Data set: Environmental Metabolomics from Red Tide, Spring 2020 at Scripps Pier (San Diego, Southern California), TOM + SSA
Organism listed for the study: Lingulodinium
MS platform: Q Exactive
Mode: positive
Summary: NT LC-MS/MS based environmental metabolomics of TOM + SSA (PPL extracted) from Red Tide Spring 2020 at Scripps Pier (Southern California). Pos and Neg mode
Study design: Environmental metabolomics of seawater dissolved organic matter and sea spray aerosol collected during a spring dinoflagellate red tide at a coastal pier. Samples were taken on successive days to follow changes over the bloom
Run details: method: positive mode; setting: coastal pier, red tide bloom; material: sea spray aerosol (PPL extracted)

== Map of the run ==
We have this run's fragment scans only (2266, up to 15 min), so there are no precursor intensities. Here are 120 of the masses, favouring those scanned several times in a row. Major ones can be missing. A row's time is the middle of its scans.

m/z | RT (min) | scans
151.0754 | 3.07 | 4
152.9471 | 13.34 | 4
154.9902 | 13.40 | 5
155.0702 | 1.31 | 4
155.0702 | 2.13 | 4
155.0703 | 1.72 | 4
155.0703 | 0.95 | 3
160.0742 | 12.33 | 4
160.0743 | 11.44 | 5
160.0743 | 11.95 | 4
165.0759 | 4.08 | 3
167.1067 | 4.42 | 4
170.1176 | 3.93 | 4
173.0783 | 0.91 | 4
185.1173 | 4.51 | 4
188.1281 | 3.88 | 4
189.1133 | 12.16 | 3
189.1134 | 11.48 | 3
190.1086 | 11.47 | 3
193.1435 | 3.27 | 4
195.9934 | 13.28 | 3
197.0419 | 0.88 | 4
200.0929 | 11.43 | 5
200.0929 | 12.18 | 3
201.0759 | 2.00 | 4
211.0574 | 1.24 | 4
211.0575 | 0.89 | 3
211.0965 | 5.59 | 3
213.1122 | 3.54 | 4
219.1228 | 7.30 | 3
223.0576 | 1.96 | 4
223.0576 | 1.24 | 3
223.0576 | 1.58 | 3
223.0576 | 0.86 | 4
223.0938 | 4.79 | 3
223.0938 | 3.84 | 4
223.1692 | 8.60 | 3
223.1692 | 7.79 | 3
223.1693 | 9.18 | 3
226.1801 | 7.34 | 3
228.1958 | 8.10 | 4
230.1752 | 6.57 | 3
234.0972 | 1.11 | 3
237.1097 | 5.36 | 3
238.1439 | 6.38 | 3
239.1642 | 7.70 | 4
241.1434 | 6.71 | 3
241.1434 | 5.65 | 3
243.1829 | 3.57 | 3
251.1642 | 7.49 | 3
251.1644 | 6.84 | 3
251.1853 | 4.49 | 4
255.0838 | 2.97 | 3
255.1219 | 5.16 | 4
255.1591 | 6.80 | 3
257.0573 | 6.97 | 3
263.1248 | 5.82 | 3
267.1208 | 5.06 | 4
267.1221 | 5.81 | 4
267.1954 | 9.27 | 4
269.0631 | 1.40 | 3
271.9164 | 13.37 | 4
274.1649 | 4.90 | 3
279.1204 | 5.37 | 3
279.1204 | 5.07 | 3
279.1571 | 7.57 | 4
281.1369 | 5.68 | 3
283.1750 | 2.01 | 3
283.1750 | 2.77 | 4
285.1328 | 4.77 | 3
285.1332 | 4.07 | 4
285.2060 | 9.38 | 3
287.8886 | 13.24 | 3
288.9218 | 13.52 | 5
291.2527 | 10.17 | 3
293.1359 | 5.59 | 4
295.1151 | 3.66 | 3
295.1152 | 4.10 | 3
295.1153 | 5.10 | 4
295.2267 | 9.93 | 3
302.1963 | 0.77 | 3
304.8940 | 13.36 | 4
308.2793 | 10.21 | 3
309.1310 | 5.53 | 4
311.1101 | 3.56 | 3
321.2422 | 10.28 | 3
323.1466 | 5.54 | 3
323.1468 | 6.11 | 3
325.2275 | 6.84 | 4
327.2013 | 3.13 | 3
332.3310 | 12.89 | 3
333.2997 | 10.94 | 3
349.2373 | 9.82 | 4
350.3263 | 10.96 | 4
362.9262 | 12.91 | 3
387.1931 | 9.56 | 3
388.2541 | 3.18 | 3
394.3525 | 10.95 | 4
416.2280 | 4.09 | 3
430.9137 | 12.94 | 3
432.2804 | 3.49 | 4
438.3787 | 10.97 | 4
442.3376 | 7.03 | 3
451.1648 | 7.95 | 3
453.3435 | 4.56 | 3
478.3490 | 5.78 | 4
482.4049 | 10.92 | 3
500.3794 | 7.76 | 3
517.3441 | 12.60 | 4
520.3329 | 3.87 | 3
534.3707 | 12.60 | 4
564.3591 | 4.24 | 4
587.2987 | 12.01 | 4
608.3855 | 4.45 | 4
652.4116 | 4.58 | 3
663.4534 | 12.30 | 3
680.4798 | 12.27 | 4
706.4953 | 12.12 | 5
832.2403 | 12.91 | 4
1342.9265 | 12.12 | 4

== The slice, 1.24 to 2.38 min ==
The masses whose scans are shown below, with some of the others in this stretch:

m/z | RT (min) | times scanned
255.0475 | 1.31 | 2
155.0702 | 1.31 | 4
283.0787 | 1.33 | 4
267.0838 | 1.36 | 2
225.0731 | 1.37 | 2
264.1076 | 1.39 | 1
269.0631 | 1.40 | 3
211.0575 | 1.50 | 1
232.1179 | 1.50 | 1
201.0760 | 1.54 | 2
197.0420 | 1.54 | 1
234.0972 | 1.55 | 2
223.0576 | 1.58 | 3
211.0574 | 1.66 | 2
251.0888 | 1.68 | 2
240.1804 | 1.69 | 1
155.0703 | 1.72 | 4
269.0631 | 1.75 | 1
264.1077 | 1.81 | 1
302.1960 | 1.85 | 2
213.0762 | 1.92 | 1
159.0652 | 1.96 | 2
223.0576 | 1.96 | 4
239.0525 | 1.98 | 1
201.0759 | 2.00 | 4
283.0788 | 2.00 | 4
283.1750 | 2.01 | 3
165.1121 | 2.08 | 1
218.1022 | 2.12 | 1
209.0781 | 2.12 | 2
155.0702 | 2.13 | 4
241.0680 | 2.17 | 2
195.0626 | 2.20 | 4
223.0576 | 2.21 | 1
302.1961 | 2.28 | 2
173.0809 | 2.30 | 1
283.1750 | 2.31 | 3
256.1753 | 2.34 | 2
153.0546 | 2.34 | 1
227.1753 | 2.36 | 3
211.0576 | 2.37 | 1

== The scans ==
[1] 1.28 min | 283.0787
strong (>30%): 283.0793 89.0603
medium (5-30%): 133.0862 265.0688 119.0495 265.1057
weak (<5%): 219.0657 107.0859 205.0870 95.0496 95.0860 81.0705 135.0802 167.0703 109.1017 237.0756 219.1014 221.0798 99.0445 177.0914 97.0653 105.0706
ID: Likely formula C11H16O7 ([M+Na]+, ion C11H16NaO7+). Estimated probability 0.87.
Fragment ions: 81.0705: C6H9+; 89.0603: C4H9O2+; 95.0496: C6H7O+; 95.0860: C7H11+; 97.0653: C6H9O+; 99.0445: C5H7O2+; 105.0706: C8H9+; 107.0859: C8H11+; 109.1017: C8H13+; 119.0495: C8H7O+; 133.0862: C6H13O3+; 135.0802: C9H11O+; 167.0703: C9H11O3+; 221.0798: C10H14NaO4+; 265.0688: C11H14NaO6+; 283.0793: C11H16NaO7+ (precursor)

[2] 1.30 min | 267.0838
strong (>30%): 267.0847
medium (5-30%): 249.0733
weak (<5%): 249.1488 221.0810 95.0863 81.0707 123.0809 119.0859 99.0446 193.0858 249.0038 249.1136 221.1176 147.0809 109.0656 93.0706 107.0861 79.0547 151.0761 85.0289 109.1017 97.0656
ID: Best ion formula, uncertain: C11H16NaO6+. Estimated probability 0.84.
Fragment ions: 79.0547: C6H7+; 81.0707: C6H9+; 85.0289: C4H5O2+; 93.0706: C7H9+; 95.0863: C7H11+; 97.0656: C6H9O+; 99.0446: C5H7O2+; 107.0861: C8H11+; 109.0656: C7H9O+; 109.1017: C8H13+; 119.0859: C9H11+; 147.0809: C10H11O+; 151.0761: C9H11O2+; 193.0858: C11H13O3+; 249.0733: C11H14NaO5+; 267.0847: C11H16NaO6+ (precursor)

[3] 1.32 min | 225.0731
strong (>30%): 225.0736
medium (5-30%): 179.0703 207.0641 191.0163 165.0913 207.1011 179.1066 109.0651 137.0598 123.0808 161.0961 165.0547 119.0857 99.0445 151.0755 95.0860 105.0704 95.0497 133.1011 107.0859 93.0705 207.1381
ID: Likely formula C9H14O5 ([M+Na]+, ion C9H14NaO5+). Estimated probability 0.82.
Fragment ions: 93.0705: C7H9+; 95.0497: C6H7O+; 95.0860: C7H11+; 99.0445: C5H7O2+; 105.0704: C8H9+; 107.0859: C8H11+; 109.0651: C7H9O+; 137.0598: C8H9O2+; 151.0755: C9H11O2+; 165.0547: C9H9O3+; 207.0641: C9H12NaO4+; 225.0736: C9H14NaO5+ (precursor)

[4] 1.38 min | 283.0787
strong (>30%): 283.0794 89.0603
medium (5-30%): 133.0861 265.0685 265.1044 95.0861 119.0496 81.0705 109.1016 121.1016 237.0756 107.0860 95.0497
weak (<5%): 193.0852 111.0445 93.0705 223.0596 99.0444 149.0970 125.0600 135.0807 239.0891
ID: Likely formula C11H16O7 ([M+Na]+, ion C11H16NaO7+). Estimated probability 0.86.
Fragment ions: 81.0705: C6H9+; 89.0603: C4H9O2+; 93.0705: C7H9+; 95.0497: C6H7O+; 95.0861: C7H11+; 99.0444: C5H7O2+; 107.0860: C8H11+; 109.1016: C8H13+; 111.0445: C6H7O2+; 119.0496: C8H7O+; 125.0600: C7H9O2+; 133.0861: C6H13O3+; 135.0807: C9H11O+; 239.0891: C10H16NaO5+; 265.0685: C11H14NaO6+; 283.0794: C11H16NaO7+ (precursor)

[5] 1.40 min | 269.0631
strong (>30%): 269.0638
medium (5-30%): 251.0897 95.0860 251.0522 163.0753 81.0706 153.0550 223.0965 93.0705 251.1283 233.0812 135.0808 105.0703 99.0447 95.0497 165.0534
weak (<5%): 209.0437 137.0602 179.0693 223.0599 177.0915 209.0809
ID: Likely formula C10H14O7 ([M+Na]+, ion C10H14NaO7+). Estimated probability 0.80.
Fragment ions: 81.0706: C6H9+; 93.0705: C7H9+; 95.0497: C6H7O+; 95.0860: C7H11+; 99.0447: C5H7O2+; 105.0703: C8H9+; 137.0602: C8H9O2+; 153.0550: C8H9O3+; 165.0534: C7H10NaO3+; 179.0693: C8H12NaO3+; 269.0638: C10H14NaO7+ (precursor)

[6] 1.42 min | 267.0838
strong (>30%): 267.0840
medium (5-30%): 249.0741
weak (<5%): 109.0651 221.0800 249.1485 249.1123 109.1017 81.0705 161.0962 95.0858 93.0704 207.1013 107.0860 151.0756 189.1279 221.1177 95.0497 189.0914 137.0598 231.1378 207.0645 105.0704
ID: Composition C11H16NaO6+; not identified further. Estimated probability 0.91.
Fragment ions: 81.0705: C6H9+; 93.0704: C7H9+; 95.0497: C6H7O+; 95.0858: C7H11+; 105.0704: C8H9+; 107.0860: C8H11+; 109.0651: C7H9O+; 109.1017: C8H13+; 137.0598: C8H9O2+; 151.0756: C9H11O2+; 221.0800: C10H14NaO4+; 249.0741: C11H14NaO5+; 267.0840: C11H16NaO6+ (precursor)

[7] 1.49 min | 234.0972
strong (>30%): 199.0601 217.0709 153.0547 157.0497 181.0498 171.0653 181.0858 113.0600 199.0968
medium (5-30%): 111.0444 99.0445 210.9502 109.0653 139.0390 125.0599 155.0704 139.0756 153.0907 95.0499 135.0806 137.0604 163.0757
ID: Likely formula C9H12O6 ([M+NH4]+, ion C9H16NO6+). Estimated probability 0.98.
Fragment ions: 95.0499: C6H7O+; 99.0445: C5H7O2+; 109.0653: C7H9O+; 111.0444: C6H7O2+; 113.0600: C6H9O2+; 125.0599: C7H9O2+; 137.0604: C8H9O2+; 139.0390: C7H7O3+; 139.0756: C8H11O2+; 153.0547: C8H9O3+; 155.0704: C8H11O3+; 157.0497: C7H9O4+; 171.0653: C8H11O4+; 181.0498: C9H9O4+; 199.0601: C9H11O5+; 217.0709: C9H13O6+

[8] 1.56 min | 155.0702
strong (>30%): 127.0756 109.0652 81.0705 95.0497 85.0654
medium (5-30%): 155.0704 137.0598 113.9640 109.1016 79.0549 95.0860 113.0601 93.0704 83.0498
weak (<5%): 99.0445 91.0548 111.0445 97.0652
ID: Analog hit: 4-hydroxyphenylacetic acid | O=C(O)Cc1ccc(O)cc1 | [M+H]+ | delta +2.0157 | +H2. So [M+H]+ of C8H10O3. The link is tentative.
Fragment ions: 79.0549: C6H7+; 81.0705: C6H9+; 83.0498: C5H7O+; 85.0654: C5H9O+; 93.0704: C7H9+; 95.0497: C6H7O+; 97.0652: C6H9O+; 109.0652: C7H9O+; 111.0445: C6H7O2+; 113.0601: C6H9O2+; 127.0756: C7H11O2+; 155.0704: C8H11O3+ (precursor)

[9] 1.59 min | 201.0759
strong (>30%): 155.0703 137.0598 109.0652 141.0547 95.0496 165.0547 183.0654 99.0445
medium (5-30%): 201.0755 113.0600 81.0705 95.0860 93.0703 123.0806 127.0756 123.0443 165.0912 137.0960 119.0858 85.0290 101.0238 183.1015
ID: Composition C9H13O5+; not identified further. Estimated probability 0.98.
Fragment ions: 81.0705: C6H9+; 85.0290: C4H5O2+; 93.0703: C7H9+; 95.0496: C6H7O+; 95.0860: C7H11+; 99.0445: C5H7O2+; 101.0238: C4H5O3+; 109.0652: C7H9O+; 113.0600: C6H9O2+; 123.0443: C7H7O2+; 127.0756: C7H11O2+; 137.0598: C8H9O2+; 141.0547: C7H9O3+; 155.0703: C8H11O3+; 165.0547: C9H9O3+; 183.0654: C9H11O4+; 201.0755: C9H13O5+ (precursor)

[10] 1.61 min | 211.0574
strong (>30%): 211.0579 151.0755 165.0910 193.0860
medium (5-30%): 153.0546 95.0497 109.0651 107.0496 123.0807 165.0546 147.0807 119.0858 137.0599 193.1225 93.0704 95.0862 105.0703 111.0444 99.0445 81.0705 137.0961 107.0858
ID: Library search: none. No formula scored well. Low-mass fragments fit 111.0444 C6H7O2+, 109.0651 C7H9O+, 99.0445 C5H7O2+, 95.0497 C6H7O+, 81.0705 C6H9+.

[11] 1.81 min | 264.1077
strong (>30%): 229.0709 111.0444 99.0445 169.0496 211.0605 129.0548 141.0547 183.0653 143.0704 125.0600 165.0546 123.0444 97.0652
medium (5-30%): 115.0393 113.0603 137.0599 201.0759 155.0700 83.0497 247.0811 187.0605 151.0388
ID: Likely formula C10H14O7 ([M+NH4]+, ion C10H18NO7+). Estimated probability 0.98.
Fragment ions: 83.0497: C5H7O+; 97.0652: C6H9O+; 99.0445: C5H7O2+; 111.0444: C6H7O2+; 113.0603: C6H9O2+; 115.0393: C5H7O3+; 123.0444: C7H7O2+; 125.0600: C7H9O2+; 129.0548: C6H9O3+; 137.0599: C8H9O2+; 141.0547: C7H9O3+; 143.0704: C7H11O3+; 151.0388: C8H7O3+; 155.0700: C8H11O3+; 165.0546: C9H9O3+; 169.0496: C8H9O4+; 183.0653: C9H11O4+; 187.0605: C8H11O5+; 201.0759: C9H13O5+; 211.0605: C10H11O5+; 229.0709: C10H13O6+; 247.0811: C10H15O7+

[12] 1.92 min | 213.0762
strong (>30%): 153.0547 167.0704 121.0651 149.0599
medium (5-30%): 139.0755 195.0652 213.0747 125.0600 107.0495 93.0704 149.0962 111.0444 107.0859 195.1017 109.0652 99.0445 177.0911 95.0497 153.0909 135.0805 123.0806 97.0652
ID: Composition C10H13O5+; not identified further. Estimated probability 1.00.
Fragment ions: 93.0704: C7H9+; 95.0497: C6H7O+; 97.0652: C6H9O+; 99.0445: C5H7O2+; 107.0495: C7H7O+; 107.0859: C8H11+; 109.0652: C7H9O+; 111.0444: C6H7O2+; 121.0651: C8H9O+; 125.0600: C7H9O2+; 135.0805: C9H11O+; 139.0755: C8H11O2+; 149.0599: C9H9O2+; 153.0547: C8H9O3+; 167.0704: C9H11O3+; 195.0652: C10H11O4+; 213.0747: C10H13O5+ (precursor)

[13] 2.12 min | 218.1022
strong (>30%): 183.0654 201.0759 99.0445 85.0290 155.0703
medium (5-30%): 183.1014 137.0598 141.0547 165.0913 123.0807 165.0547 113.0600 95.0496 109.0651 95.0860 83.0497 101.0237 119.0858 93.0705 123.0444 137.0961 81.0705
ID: Likely formula C9H12O5 ([M+NH4]+, ion C9H16NO5+). Estimated probability 0.99.
Fragment ions: 81.0705: C6H9+; 83.0497: C5H7O+; 85.0290: C4H5O2+; 93.0705: C7H9+; 95.0496: C6H7O+; 95.0860: C7H11+; 99.0445: C5H7O2+; 101.0237: C4H5O3+; 109.0651: C7H9O+; 113.0600: C6H9O2+; 123.0444: C7H7O2+; 137.0598: C8H9O2+; 141.0547: C7H9O3+; 155.0703: C8H11O3+; 165.0547: C9H9O3+; 183.0654: C9H11O4+; 201.0759: C9H13O5+

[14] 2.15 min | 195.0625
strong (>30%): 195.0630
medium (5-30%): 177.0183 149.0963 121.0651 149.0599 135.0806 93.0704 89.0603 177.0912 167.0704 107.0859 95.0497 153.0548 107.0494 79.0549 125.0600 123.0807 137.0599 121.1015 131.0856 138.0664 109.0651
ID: Best ion formula, uncertain: C8H12NaO4+. Estimated probability 0.59.
Fragment ions: 79.0549: C6H7+; 89.0603: C4H9O2+; 93.0704: C7H9+; 95.0497: C6H7O+; 107.0494: C7H7O+; 109.0651: C7H9O+; 121.0651: C8H9O+; 125.0600: C7H9O2+; 137.0599: C8H9O2+; 153.0548: C8H9O3+; 195.0630: C8H12NaO4+ (precursor)

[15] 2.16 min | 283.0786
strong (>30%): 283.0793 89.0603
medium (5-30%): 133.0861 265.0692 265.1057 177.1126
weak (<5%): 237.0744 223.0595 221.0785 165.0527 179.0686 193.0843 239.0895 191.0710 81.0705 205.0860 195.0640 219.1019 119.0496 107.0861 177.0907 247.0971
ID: Likely formula C11H16O7 ([M+Na]+, ion C11H16NaO7+). Estimated probability 0.80.
Fragment ions: 81.0705: C6H9+; 89.0603: C4H9O2+; 107.0861: C8H11+; 119.0496: C8H7O+; 133.0861: C6H13O3+; 165.0527: C7H10NaO3+; 179.0686: C8H12NaO3+; 191.0710: C11H11O3+; 193.0843: C9H14NaO3+; 195.0640: C8H12NaO4+; 221.0785: C10H14NaO4+; 237.0744: C10H14NaO5+; 239.0895: C10H16NaO5+; 265.0692: C11H14NaO6+; 283.0793: C11H16NaO7+ (precursor)

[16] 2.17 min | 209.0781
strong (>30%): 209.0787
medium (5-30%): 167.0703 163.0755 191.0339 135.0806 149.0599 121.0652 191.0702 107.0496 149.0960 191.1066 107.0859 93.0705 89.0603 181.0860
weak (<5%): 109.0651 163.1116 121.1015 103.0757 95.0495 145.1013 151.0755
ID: Likely formula C9H14O4 ([M+Na]+, ion C9H14NaO4+). A better scan would help confirm this. Estimated probability 0.77.
Fragment ions: 89.0603: C4H9O2+; 93.0705: C7H9+; 95.0495: C6H7O+; 103.0757: C5H11O2+; 107.0496: C7H7O+; 107.0859: C8H11+; 109.0651: C7H9O+; 121.0652: C8H9O+; 135.0806: C9H11O+; 149.0599: C9H9O2+; 151.0755: C9H11O2+; 167.0703: C9H11O3+; 209.0787: C9H14NaO4+ (precursor)

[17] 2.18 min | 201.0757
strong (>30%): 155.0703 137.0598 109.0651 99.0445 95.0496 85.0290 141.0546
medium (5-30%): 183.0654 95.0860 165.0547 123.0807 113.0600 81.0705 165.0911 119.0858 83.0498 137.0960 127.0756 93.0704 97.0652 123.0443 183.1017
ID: Composition C9H13O5+; not identified further. Estimated probability 0.98.
Fragment ions: 81.0705: C6H9+; 83.0498: C5H7O+; 85.0290: C4H5O2+; 93.0704: C7H9+; 95.0496: C6H7O+; 95.0860: C7H11+; 97.0652: C6H9O+; 99.0445: C5H7O2+; 109.0651: C7H9O+; 113.0600: C6H9O2+; 123.0443: C7H7O2+; 127.0756: C7H11O2+; 137.0598: C8H9O2+; 141.0546: C7H9O3+; 155.0703: C8H11O3+; 165.0547: C9H9O3+; 183.0654: C9H11O4+

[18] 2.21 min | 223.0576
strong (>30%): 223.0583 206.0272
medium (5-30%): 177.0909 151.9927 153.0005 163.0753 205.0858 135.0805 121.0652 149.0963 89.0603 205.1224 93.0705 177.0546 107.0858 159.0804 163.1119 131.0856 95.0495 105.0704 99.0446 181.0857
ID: Likely formula C9H12O5 ([M+Na]+, ion C9H12NaO5+).

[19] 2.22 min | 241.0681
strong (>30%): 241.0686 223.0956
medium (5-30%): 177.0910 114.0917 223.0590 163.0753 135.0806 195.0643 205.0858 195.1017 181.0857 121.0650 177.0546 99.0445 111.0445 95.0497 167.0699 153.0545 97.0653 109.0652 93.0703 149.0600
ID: Likely formula C9H14O6 ([M+Na]+, ion C9H14NaO6+). Estimated probability 0.88.
Fragment ions: 93.0703: C7H9+; 95.0497: C6H7O+; 97.0653: C6H9O+; 99.0445: C5H7O2+; 109.0652: C7H9O+; 111.0445: C6H7O2+; 121.0650: C8H9O+; 149.0600: C9H9O2+; 153.0545: C8H9O3+; 167.0699: C9H11O3+; 195.0643: C8H12NaO4+; 223.0590: C9H12NaO5+; 241.0686: C9H14NaO6+ (precursor)

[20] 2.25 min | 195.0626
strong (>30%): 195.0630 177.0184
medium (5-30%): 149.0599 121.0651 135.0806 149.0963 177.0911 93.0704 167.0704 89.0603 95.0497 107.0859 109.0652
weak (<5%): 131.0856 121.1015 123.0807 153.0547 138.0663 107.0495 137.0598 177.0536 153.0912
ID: Best ion formula, uncertain: C8H12NaO4+. A better scan would help confirm this.

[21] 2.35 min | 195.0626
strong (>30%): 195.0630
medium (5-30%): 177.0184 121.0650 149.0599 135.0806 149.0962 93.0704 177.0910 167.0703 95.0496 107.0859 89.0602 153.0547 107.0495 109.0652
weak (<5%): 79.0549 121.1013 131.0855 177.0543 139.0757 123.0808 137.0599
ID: Best ion formula, uncertain: C8H12NaO4+. Estimated probability 0.59.
Fragment ions: 79.0549: C6H7+; 89.0602: C4H9O2+; 93.0704: C7H9+; 95.0496: C6H7O+; 107.0495: C7H7O+; 109.0652: C7H9O+; 121.0650: C8H9O+; 137.0599: C8H9O2+; 153.0547: C8H9O3+; 195.0630: C8H12NaO4+ (precursor)

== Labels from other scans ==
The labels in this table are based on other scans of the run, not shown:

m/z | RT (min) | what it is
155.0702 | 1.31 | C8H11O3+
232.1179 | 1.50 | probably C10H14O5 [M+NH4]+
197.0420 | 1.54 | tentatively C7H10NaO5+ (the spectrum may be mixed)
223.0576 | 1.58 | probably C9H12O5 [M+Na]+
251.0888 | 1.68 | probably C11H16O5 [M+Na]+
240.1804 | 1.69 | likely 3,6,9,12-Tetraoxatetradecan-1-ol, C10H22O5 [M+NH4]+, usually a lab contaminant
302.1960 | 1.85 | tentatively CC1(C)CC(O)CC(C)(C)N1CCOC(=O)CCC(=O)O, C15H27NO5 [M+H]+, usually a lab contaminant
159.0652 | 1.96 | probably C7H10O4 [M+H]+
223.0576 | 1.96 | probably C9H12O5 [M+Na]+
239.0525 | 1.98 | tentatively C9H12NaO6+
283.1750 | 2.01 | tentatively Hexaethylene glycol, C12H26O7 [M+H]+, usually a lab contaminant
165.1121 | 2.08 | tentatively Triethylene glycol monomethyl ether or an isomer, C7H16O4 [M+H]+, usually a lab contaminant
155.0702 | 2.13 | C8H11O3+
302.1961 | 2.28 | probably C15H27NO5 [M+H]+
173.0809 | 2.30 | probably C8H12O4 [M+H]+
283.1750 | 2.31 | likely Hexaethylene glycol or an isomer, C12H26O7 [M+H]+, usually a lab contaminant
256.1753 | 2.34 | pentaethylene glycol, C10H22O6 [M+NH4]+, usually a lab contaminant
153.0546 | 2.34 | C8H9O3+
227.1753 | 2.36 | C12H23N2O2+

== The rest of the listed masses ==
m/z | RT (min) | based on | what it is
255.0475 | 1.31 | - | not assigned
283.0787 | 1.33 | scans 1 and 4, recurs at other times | probably C11H16O7 [M+Na]+ (perhaps background, or a peak's tail)
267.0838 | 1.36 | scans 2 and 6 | tentatively C11H16NaO6+
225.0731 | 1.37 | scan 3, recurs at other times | probably C9H14O5 [M+Na]+ (perhaps background, or a peak's tail)
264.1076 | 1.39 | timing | probably [M+NH4]+ of the molecule that gives 269.0631 (C10H14O7)
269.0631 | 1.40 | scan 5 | probably C10H14O7 [M+Na]+
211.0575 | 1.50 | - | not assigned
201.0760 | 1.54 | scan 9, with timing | probably [M+H]+ of the molecule that gives 223.0576 (C9H12O5)
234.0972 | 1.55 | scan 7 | probably C9H12O6 [M+NH4]+
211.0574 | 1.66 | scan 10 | not assigned
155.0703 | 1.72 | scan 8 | probably C8H10O3 [M+H]+
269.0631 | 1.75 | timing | probably [M+Na]+ of the molecule that gives 264.1077 (C10H14O7)
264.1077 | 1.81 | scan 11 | probably C10H14O7 [M+NH4]+
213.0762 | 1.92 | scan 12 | C10H13O5+
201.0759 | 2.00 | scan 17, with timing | probably [M+H]+ of the molecule that gives 223.0576 (C9H12O5)
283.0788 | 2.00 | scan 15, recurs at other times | probably C11H16O7 [M+Na]+ (perhaps background, or a peak's tail)
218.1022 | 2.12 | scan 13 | probably C9H12O5 [M+NH4]+
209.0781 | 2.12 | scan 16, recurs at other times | probably C9H14O4 [M+Na]+ (perhaps background, or a peak's tail)
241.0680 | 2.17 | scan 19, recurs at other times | probably C9H14O6 [M+Na]+ (perhaps background, or a peak's tail)
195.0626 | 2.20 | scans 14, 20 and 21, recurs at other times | tentatively C8H12NaO4+ (perhaps background, or a peak's tail)
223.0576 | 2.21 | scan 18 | probably C9H12O5 [M+Na]+
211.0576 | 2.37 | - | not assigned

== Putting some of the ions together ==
- At 1.40 min, 2 masses probably come from one molecule, C10H14O7: 269.0631 [M+Na]+ and 264.1076 [M+NH4]+.
- At 1.58 min, 2 masses probably come from one molecule, C9H12O5: 223.0576 [M+Na]+ and 201.0760 [M+H]+.
- At 1.81 min, 2 masses probably come from one molecule, C10H14O7: 264.1077 [M+NH4]+ and 269.0631 [M+Na]+.
- At 1.96 min, 2 masses probably come from one molecule, C9H12O5: 223.0576 [M+Na]+ and 201.0759 [M+H]+.